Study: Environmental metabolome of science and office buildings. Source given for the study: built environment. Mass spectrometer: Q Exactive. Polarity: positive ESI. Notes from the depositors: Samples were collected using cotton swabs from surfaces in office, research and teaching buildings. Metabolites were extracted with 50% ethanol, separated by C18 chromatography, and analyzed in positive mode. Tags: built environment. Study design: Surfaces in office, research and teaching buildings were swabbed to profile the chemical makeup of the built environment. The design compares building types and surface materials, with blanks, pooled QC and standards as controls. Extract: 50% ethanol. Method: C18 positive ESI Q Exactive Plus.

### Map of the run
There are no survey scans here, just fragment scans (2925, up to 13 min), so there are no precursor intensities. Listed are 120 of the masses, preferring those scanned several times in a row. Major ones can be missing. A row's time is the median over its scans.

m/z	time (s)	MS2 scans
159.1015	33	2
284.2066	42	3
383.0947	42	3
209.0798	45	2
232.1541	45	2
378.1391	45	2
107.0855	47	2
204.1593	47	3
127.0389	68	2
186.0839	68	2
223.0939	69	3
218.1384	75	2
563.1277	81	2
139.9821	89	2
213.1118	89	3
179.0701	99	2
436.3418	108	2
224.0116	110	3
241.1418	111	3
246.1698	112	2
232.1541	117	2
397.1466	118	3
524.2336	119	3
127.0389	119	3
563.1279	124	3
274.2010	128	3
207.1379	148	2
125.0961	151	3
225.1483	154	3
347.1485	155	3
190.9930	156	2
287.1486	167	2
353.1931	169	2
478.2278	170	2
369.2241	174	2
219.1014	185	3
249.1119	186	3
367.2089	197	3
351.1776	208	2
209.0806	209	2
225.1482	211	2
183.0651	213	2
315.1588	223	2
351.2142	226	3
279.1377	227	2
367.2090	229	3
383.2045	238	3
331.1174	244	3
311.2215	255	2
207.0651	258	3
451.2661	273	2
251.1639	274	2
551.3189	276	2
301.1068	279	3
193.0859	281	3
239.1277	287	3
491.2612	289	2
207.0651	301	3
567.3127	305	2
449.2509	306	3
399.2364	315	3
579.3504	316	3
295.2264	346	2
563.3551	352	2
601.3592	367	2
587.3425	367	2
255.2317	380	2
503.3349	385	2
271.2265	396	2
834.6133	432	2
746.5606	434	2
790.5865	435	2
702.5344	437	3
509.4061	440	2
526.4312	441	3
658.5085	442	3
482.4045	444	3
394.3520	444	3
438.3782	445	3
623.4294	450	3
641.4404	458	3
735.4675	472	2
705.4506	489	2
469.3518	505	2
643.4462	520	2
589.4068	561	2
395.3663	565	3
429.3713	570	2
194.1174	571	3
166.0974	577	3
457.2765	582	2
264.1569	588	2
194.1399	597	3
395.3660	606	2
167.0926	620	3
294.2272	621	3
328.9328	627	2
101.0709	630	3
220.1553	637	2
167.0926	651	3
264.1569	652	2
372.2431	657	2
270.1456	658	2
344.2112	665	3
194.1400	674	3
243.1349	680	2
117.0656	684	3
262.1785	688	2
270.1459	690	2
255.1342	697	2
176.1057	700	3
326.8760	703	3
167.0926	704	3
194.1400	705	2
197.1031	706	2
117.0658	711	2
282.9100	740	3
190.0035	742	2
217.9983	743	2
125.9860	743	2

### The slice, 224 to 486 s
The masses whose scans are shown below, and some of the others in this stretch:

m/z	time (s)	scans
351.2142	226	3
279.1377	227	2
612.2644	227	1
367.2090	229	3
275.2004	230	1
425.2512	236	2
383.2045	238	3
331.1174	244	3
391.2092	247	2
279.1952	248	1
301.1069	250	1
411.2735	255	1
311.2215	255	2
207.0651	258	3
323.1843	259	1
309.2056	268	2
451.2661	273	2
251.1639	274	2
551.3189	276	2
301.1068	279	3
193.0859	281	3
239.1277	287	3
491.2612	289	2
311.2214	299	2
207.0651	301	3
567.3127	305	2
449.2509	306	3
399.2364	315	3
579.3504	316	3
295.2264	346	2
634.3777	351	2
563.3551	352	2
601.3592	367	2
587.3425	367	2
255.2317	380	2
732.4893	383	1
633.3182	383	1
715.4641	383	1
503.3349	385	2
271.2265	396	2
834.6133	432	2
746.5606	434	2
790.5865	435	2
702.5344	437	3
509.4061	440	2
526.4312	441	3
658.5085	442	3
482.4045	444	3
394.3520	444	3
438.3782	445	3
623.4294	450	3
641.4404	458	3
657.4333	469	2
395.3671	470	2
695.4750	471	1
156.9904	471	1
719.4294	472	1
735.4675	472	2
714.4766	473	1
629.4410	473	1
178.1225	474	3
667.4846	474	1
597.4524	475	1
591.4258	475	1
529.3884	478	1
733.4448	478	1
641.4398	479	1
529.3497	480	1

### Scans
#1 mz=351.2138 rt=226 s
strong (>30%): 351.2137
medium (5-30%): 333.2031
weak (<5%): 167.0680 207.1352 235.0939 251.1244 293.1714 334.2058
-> Likely formula C18H32O5 ([M+Na]+, ion C18H32NaO5+).
Assigned peaks:
  167.0680: C7H12NaO3+ (C11H20O2 lost)
  207.1352: C11H20NaO2+ (C7H12O3 lost)
  235.0939: C11H16NaO4+ (C7H16O lost)
  251.1244: C12H20NaO4+ (C6H12O lost)
  293.1714: C15H26NaO4+ (C3H6O lost)
  333.2031: C18H30NaO4+ (H2O lost)
  351.2137: C18H32NaO5+ (precursor)

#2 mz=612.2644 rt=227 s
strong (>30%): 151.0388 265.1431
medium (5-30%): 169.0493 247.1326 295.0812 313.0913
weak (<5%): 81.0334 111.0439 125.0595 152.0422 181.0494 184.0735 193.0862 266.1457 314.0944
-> Likely formula C29H38O13 ([M+NH4]+, ion C29H42NO13+).
Possible structures for C29H38O13 [M+NH4]+ (probability):
  COc1cc(C(=O)OCC2OC(OC3CC4(C)COC(C)(C3)C4(O)C=CC(C)=CC(=O)O)C(O)C(O)C2O)ccc1O 44%
  other 56%
Assigned peaks:
  151.0388: C8H7O3+
  169.0493: C8H9O4+
  193.0862: C11H13O3+
  247.1326: C15H19O3+
  265.1431: C15H21O4+
  295.0812: C14H15O7+
  313.0913: C14H17O8+

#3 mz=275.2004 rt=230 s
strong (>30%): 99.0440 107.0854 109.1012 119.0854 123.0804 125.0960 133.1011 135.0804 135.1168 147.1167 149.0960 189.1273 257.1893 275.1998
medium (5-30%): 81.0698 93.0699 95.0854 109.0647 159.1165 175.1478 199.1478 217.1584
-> The ion is C18H27O2+.
Assigned peaks:
  81.0698: C6H9+ (C12H18O2 lost)
  93.0699: C7H9+ (C11H18O2 lost)
  95.0854: C7H11+ (C11H16O2 lost)
  99.0440: C5H7O2+ (C13H20 lost)
  107.0854: C8H11+ (C10H16O2 lost)
  109.0647: C7H9O+ (C11H18O lost)
  109.1012: C8H13+ (C10H14O2 lost)
  119.0854: C9H11+ (C9H16O2 lost)
  123.0804: C8H11O+ (C10H16O lost)
  133.1011: C10H13+ (C8H14O2 lost)
  135.0804: C9H11O+ (C9H16O lost)
  135.1168: C10H15+ (C8H12O2 lost)
  147.1167: C11H15+ (C7H12O2 lost)
  149.0960: C10H13O+ (C8H14O lost)
  159.1165: C12H15+ (C6H12O2 lost)
  175.1478: C13H19+ (C5H8O2 lost)
  189.1273: C13H17O+ (C5H10O lost)
  199.1478: C15H19+ (C3H8O2 lost)
  217.1584: C15H21O+ (C3H6O lost)
  257.1893: C18H25O+ (H2O lost)
  275.1998: C18H27O2+ (precursor)

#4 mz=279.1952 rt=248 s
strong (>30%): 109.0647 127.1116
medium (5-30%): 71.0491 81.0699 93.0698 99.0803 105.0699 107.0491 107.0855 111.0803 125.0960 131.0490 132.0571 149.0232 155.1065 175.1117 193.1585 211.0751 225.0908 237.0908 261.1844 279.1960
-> The ion is C17H27O3+.
Assigned peaks:
  71.0491: C4H7O+
  81.0699: C6H9+ (C11H18O3 lost)
  93.0698: C7H9+ (C10H18O3 lost)
  99.0803: C6H11O+ (C11H16O2 lost)
  105.0699: C8H9+ (C9H18O3 lost)
  107.0491: C7H7O+ (C10H20O2 lost)
  107.0855: C8H11+ (C9H16O3 lost)
  109.0647: C7H9O+ (C10H18O2 lost)
  111.0803: C7H11O+ (C10H16O2 lost)
  127.1116: C8H15O+ (C9H12O2 lost)
  131.0490: C9H7O+
  132.0571: C9H8O+•
  155.1065: C9H15O2+ (C8H12O lost)
  175.1117: C12H15O+ (C5H12O2 lost)
  193.1585: C13H21O+ (C4H6O2 lost)
  261.1844: C17H25O2+ (H2O lost)
  279.1960: C17H27O3+ (precursor)

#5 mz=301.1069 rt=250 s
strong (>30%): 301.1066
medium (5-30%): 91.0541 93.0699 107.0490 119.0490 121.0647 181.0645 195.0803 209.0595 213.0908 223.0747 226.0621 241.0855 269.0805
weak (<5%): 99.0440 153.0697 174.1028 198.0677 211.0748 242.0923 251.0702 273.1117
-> Likely formula C17H16O5 ([M+H]+, ion C17H17O5+).
Assigned peaks:
  91.0541: C7H7+
  93.0699: C7H9+
  99.0440: C5H7O2+
  107.0490: C7H7O+ (C10H10O4 lost)
  119.0490: C8H7O+ (C9H10O4 lost)
  121.0647: C8H9O+ (C9H8O4 lost)
  153.0697: C12H9+ (C5H8O5 lost)
  174.1028: C12H14O+•
  181.0645: C13H9O+ (C4H8O4 lost)
  195.0803: C14H11O+ (C3H6O4 lost)
  198.0677: C13H10O2+•
  209.0595: C14H9O2+ (C3H8O3 lost)
  211.0748: C14H11O2+ (C3H6O3 lost)
  213.0908: C14H13O2+ (C3H4O3 lost)
  223.0747: C15H11O2+ (C2H6O3 lost)
  226.0621: C14H10O3+•
  241.0855: C15H13O3+ (C2H4O2 lost)
  251.0702: C16H11O3+
  269.0805: C16H13O4+ (CH4O lost)
  273.1117: C16H17O4+ (CO lost)
  301.1066: C17H17O5+ (precursor)

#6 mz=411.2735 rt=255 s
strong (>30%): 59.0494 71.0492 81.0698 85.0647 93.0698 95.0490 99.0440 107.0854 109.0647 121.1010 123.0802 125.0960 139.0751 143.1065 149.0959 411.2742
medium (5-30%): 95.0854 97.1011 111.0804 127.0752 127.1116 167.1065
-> The ion is C23H39O6+.
Assigned peaks:
  59.0494: C3H7O+
  71.0492: C4H7O+
  81.0698: C6H9+
  85.0647: C5H9O+
  93.0698: C7H9+
  95.0490: C6H7O+
  95.0854: C7H11+
  97.1011: C7H13+
  99.0440: C5H7O2+
  107.0854: C8H11+
  109.0647: C7H9O+
  111.0804: C7H11O+
  123.0802: C8H11O+
  127.0752: C7H11O2+
  127.1116: C8H15O+
  139.0751: C8H11O2+
  143.1065: C8H15O2+
  149.0959: C10H13O+
  167.1065: C10H15O2+
  411.2742: C23H39O6+ (precursor)

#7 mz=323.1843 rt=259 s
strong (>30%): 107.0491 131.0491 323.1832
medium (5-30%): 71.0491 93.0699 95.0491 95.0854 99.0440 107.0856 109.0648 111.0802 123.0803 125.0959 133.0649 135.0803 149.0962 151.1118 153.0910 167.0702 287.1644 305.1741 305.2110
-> The ion is C18H27O5+.
Assigned peaks:
  71.0491: C4H7O+
  93.0699: C7H9+
  95.0491: C6H7O+
  95.0854: C7H11+
  99.0440: C5H7O2+
  107.0491: C7H7O+
  107.0856: C8H11+
  109.0648: C7H9O+
  111.0802: C7H11O+
  123.0803: C8H11O+
  131.0491: C9H7O+ (C9H20O4 lost)
  133.0649: C9H9O+ (C9H18O4 lost)
  135.0803: C9H11O+ (C9H16O4 lost)
  149.0962: C10H13O+ (C8H14O4 lost)
  151.1118: C10H15O+ (C8H12O4 lost)
  153.0910: C9H13O2+ (C9H14O3 lost)
  167.0702: C9H11O3+ (C9H16O2 lost)
  287.1644: C18H23O3+ (2 H2O lost)
  305.1741: C18H25O4+ (H2O lost)
  323.1832: C18H27O5+ (precursor)

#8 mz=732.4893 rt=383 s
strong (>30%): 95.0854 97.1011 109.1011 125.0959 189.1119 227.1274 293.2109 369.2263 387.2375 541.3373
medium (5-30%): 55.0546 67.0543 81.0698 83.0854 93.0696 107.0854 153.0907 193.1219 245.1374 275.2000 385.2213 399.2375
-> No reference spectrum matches. Candidate ion formulas, none certain: C38H70NO12+ 0.67. If C38H70NO12+: fragments: 541.3373 C29H49O9+, 399.2375 C21H35O7+, 387.2375 C20H35O7+, 385.2213 C20H33O7+, 369.2263 C20H33O6+, 293.2109 C18H29O3+, 275.2000 C18H27O2+, 245.1374 C12H21O5+, 227.1274 C12H19O4+, 193.1219 C12H17O2+, 189.1119 C9H17O4+, 153.0907 C9H13O2+, 109.1011 C8H13+, 107.0854 C8H11+, 97.1011 C7H13+, 95.0854 C7H11+, 93.0696 C7H9+, 83.0854 C6H11+, 81.0698 C6H9+, 67.0543 C5H7+, 55.0546 C4H7+.

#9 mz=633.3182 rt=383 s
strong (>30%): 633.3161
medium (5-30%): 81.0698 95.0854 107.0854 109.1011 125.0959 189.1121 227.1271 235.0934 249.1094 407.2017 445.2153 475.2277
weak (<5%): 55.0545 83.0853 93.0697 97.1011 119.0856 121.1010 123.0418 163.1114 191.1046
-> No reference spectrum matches. No formula scored well. By mass alone: 163.1114 C11H15O+, 119.0856 C9H11+, 109.1011 C8H13+, 107.0854 C8H11+, 97.1011 C7H13+, 95.0854 C7H11+, 93.0697 C7H9+, 83.0853 C6H11+, 81.0698 C6H9+, 55.0545 C4H7+.

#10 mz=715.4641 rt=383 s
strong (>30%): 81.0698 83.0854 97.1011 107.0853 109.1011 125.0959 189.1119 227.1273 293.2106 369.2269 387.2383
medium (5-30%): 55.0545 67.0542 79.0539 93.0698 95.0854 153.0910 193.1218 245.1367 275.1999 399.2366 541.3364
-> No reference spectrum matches. Candidate ion formulas, none certain: C38H67O12+ 0.10. By mass alone: 153.0910 C9H13O2+, 109.1011 C8H13+, 107.0853 C8H11+, 97.1011 C7H13+, 95.0854 C7H11+, 93.0698 C7H9+, 83.0854 C6H11+, 81.0698 C6H9+, 79.0539 C6H7+, 67.0542 C5H7+, 55.0545 C4H7+.

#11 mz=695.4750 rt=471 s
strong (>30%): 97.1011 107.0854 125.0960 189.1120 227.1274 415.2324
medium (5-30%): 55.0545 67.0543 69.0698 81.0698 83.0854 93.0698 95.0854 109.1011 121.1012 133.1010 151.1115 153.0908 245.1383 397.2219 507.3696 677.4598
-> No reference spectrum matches. No formula scored well. By mass alone: 151.1115 C10H15O+, 133.1010 C10H13+, 109.1011 C8H13+, 107.0854 C8H11+, 97.1011 C7H13+, 95.0854 C7H11+, 93.0698 C7H9+, 83.0854 C6H11+, 81.0698 C6H9+, 69.0698 C5H9+, 67.0543 C5H7+, 55.0545 C4H7+.

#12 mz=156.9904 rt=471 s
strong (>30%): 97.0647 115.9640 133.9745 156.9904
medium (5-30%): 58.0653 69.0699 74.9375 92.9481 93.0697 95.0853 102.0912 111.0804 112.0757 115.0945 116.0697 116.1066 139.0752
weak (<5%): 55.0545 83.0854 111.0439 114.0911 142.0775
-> Likely inorganic or metal-containing ion. A better scan would help confirm this.

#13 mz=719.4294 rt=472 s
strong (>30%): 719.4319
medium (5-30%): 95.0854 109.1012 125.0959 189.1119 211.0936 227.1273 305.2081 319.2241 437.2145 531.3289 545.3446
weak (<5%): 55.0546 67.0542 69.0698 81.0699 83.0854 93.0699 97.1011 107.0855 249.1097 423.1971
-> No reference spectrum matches. No formula scored well. By mass alone: 109.1012 C8H13+, 107.0855 C8H11+, 97.1011 C7H13+, 95.0854 C7H11+, 93.0699 C7H9+, 83.0854 C6H11+, 81.0699 C6H9+, 69.0698 C5H9+, 67.0542 C5H7+, 55.0546 C4H7+.

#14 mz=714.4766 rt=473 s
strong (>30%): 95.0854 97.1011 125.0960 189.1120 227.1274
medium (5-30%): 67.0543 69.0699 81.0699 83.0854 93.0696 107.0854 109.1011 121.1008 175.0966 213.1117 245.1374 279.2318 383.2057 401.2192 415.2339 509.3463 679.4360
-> Ion formula probably C38H68NO11+.
Assigned peaks:
  67.0543: C5H7+
  69.0699: C5H9+
  81.0699: C6H9+
  83.0854: C6H11+
  93.0696: C7H9+
  95.0854: C7H11+
  97.1011: C7H13+
  107.0854: C8H11+
  109.1011: C8H13+
  175.0966: C8H15O4+
  189.1120: C9H17O4+
  213.1117: C11H17O4+
  227.1274: C12H19O4+
  245.1374: C12H21O5+
  279.2318: C18H31O2+
  383.2057: C20H31O7+
  509.3463: C29H49O7+

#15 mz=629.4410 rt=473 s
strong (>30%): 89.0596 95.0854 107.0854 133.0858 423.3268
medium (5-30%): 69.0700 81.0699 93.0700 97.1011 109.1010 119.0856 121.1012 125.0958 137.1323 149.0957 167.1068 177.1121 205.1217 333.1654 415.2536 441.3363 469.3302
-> Ion formula probably C38H61O7+. Another ion of the same compound would help confirm this.
Assigned peaks:
  69.0700: C5H9+
  81.0699: C6H9+
  93.0700: C7H9+
  95.0854: C7H11+
  97.1011: C7H13+
  107.0854: C8H11+
  109.1010: C8H13+
  119.0856: C9H11+
  137.1323: C10H17+
  149.0957: C10H13O+
  167.1068: C10H15O2+
  205.1217: C13H17O2+
  423.3268: C29H43O2+
  441.3363: C29H45O3+ (C9H16O4 lost)
  469.3302: C30H45O4+ (C8H16O3 lost)

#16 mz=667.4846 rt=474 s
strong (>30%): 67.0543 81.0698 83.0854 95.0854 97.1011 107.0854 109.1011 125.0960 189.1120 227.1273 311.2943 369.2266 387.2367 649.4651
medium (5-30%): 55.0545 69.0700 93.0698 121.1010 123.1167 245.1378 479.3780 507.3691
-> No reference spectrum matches. No formula scored well. By mass alone: 123.1167 C9H15+, 109.1011 C8H13+, 107.0854 C8H11+, 97.1011 C7H13+, 95.0854 C7H11+, 93.0698 C7H9+, 83.0854 C6H11+, 81.0698 C6H9+, 69.0700 C5H9+, 67.0543 C5H7+, 55.0545 C4H7+.

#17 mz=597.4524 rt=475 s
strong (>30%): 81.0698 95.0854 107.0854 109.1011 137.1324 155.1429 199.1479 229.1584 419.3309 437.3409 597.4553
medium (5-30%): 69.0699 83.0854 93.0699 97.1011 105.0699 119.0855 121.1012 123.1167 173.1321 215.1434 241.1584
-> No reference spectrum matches. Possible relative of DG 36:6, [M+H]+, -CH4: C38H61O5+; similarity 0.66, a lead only. Candidate ion formulas, none certain: C38H61O5+ 0.27. By mass alone: 173.1321 C13H17+, 155.1429 C10H19O+, 137.1324 C10H17+, 123.1167 C9H15+, 119.0855 C9H11+, 109.1011 C8H13+, 107.0854 C8H11+, 105.0699 C8H9+, 97.1011 C7H13+, 95.0854 C7H11+, 93.0699 C7H9+, 83.0854 C6H11+, 81.0698 C6H9+, 69.0699 C5H9+.

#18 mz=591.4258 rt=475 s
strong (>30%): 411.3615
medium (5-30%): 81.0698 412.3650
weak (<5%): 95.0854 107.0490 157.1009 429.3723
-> [M+H]+ of C35H58O7; a weak lead is CCC(CCC(C)C1CCC2C3C(=O)C=C4CC(OC5OC(CO)C(O)C(O)C5O)CCC4(C)C3CCC12C)C(C)C or something close to it. Likely class: Steroids and steroid derivatives.
Assigned peaks:
  81.0698: C6H9+
  411.3615: C29H47O+ (C6H12O6 lost)
  429.3723: C29H49O2+ (C6H10O5 lost)

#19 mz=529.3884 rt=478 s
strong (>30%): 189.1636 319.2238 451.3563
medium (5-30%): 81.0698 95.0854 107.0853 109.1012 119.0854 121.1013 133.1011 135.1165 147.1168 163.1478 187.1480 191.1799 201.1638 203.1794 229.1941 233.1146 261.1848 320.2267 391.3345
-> Likely formula C33H52O5 ([M+H]+, ion C33H53O5+). Likely class: Prenol lipids.
Assigned peaks:
  81.0698: C6H9+
  95.0854: C7H11+
  107.0853: C8H11+
  109.1012: C8H13+
  119.0854: C9H11+
  133.1011: C10H13+
  135.1165: C10H15+
  147.1168: C11H15+
  163.1478: C12H19+
  187.1480: C14H19+
  189.1636: C14H21+
  191.1799: C14H23+
  201.1638: C15H21+
  203.1794: C15H23+
  229.1941: C17H25+
  261.1848: C17H25O2+
  391.3345: C29H43+ (C4H10O5 lost)
  451.3563: C31H47O2+ (C2H6O3 lost)

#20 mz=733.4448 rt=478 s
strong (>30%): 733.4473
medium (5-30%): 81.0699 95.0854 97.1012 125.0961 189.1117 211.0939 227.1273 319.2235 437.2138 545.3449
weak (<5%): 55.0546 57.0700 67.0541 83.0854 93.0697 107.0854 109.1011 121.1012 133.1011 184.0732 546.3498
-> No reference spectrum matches. No formula scored well. By mass alone: 133.1011 C10H13+, 109.1011 C8H13+, 107.0854 C8H11+, 97.1012 C7H13+, 95.0854 C7H11+, 93.0697 C7H9+, 83.0854 C6H11+, 81.0699 C6H9+, 67.0541 C5H7+, 57.0700 C4H9+, 55.0546 C4H7+.

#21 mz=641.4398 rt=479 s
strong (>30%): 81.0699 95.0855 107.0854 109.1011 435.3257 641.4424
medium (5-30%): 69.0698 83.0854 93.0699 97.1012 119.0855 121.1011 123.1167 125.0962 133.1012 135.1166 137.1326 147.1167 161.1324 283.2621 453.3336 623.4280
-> Ion formula probably C39H61O7+. A better scan would help confirm this.
Assigned peaks:
  69.0698: C5H9+
  81.0699: C6H9+
  83.0854: C6H11+
  93.0699: C7H9+
  95.0855: C7H11+
  97.1012: C7H13+
  107.0854: C8H11+
  109.1011: C8H13+
  119.0855: C9H11+
  123.1167: C9H15+
  133.1012: C10H13+
  135.1166: C10H15+
  137.1326: C10H17+
  147.1167: C11H15+
  161.1324: C12H17+
  283.2621: C18H35O2+
  435.3257: C30H43O2+
  623.4280: C39H59O6+ (H2O lost)
  641.4424: C39H61O7+ (precursor)

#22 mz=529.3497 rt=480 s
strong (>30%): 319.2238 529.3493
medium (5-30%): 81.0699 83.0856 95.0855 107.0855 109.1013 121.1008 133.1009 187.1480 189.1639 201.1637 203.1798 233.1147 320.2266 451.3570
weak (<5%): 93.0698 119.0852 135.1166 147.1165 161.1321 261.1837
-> Likely formula C30H50O6 ([M+Na]+, ion C30H50NaO6+).
Assigned peaks:
  81.0699: C6H9+
  83.0856: C6H11+
  93.0698: C7H9+
  95.0855: C7H11+
  107.0855: C8H11+
  109.1013: C8H13+
  119.0852: C9H11+
  133.1009: C10H13+
  135.1166: C10H15+
  147.1165: C11H15+
  161.1321: C12H17+
  187.1480: C14H19+
  189.1639: C14H21+
  201.1637: C15H21+
  203.1798: C15H23+
  233.1147: C12H18NaO3+
  261.1837: C17H25O2+
  319.2238: C18H32NaO3+
  529.3493: C30H50NaO6+ (precursor)

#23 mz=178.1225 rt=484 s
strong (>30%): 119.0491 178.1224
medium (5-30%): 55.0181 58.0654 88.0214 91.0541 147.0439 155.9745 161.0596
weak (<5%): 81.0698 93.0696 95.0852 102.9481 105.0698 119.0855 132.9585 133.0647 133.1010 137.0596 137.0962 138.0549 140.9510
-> The ion is C11H16NO+.
Possible structures for C11H16NO [M]+ (probability):
  trimethyl(phenacyl)azanium, C[N+](C)(C)CC(=O)c1ccccc1 29%
  (2-formylphenyl)methyl-trimethylazanium, C[N+](C)(C)Cc1ccccc1C=O 6%
  other 65%
Assigned peaks:
  55.0181: C3H3O+ (C8H13N lost)
  58.0654: C3H8N+ (C8H8O lost)
  81.0698: C6H9+ (C5H7NO lost)
  91.0541: C7H7+ (C4H9NO lost)
  93.0696: C7H9+ (C4H7NO lost)
  95.0852: C7H11+ (C4H5NO lost)
  105.0698: C8H9+ (C3H7NO lost)
  119.0491: C8H7O+ (C3H9N lost)
  119.0855: C9H11+ (C2H5NO lost)
  133.0647: C9H9O+ (C2H7N lost)
  133.1010: C10H13+ (CH3NO lost)
  137.0962: C9H13O+ (C2H3N lost)
  178.1224: C11H16NO+ (precursor)

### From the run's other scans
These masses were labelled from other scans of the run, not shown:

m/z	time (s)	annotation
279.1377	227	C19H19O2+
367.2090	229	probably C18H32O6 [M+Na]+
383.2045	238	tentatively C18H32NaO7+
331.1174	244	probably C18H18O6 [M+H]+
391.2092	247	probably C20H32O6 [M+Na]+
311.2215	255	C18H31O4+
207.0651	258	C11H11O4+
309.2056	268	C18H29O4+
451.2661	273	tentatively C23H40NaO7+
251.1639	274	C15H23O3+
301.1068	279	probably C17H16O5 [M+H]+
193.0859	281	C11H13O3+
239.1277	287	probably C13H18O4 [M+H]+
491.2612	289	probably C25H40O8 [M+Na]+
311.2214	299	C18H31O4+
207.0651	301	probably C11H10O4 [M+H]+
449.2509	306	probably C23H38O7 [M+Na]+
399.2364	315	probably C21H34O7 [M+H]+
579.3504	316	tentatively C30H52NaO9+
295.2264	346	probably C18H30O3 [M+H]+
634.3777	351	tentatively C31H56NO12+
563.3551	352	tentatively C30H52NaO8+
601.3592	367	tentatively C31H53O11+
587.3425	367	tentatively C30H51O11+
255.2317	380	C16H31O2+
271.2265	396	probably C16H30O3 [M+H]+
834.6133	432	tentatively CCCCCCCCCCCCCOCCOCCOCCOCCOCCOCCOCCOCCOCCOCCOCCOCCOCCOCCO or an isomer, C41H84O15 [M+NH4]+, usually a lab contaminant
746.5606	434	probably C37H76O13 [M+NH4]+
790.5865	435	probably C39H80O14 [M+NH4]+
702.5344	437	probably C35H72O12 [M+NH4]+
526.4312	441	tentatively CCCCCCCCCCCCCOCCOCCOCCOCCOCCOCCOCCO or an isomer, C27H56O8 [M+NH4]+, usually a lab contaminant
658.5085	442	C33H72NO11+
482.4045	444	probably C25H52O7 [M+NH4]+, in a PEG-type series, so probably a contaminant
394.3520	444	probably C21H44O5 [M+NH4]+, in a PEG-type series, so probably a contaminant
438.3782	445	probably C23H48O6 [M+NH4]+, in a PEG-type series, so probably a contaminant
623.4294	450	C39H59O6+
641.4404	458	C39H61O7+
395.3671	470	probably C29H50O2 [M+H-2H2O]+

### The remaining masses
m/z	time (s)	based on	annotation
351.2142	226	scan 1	probably C18H32O5 [M+Na]+
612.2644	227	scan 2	probably C29H38O13 [M+NH4]+
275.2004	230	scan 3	C18H27O2+
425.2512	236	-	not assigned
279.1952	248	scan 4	C17H27O3+
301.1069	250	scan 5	probably C17H16O5 [M+H]+
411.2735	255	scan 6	C23H39O6+
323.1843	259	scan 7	C18H27O5+
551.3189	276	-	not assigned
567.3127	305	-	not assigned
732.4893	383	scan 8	not assigned
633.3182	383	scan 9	not assigned
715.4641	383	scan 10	not assigned
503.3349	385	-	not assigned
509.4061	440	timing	probably [M+H]+ of the molecule that gives 526.4312 (tentatively CCCCCCCCCCCCCOCCOCCOCCOCCOCCOCCOCCO or an isomer), usually a lab contaminant
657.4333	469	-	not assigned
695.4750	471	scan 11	not assigned
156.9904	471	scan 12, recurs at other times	probably an inorganic or metal-containing ion (perhaps background, or a peak's tail)
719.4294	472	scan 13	not assigned
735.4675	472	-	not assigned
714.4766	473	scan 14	tentatively C38H68NO11+
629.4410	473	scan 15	tentatively C38H61O7+
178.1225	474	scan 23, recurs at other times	C11H16NO+ (perhaps background, or a peak's tail)
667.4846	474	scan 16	not assigned
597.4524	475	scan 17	not assigned
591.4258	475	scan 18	tentatively CCC(CCC(C)C1CCC2C3C(=O)C=C4CC(OC5OC(CO)C(O)C(O)C5O)CCC4(C)C3CCC12C)C(C)C or an isomer, C35H58O7 [M+H]+
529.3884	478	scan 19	probably C33H52O5 [M+H]+
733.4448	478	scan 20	not assigned
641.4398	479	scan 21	tentatively C39H61O7+
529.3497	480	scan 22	probably C30H50O6 [M+Na]+

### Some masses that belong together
- At 441 s, 2 masses probably come from one molecule, tentatively CCCCCCCCCCCCCOCCOCCOCCOCCOCCOCCOCCO or an isomer (C27H56O8), usually a lab contaminant: 526.4312 [M+NH4]+ and 509.4061 [M+H]+.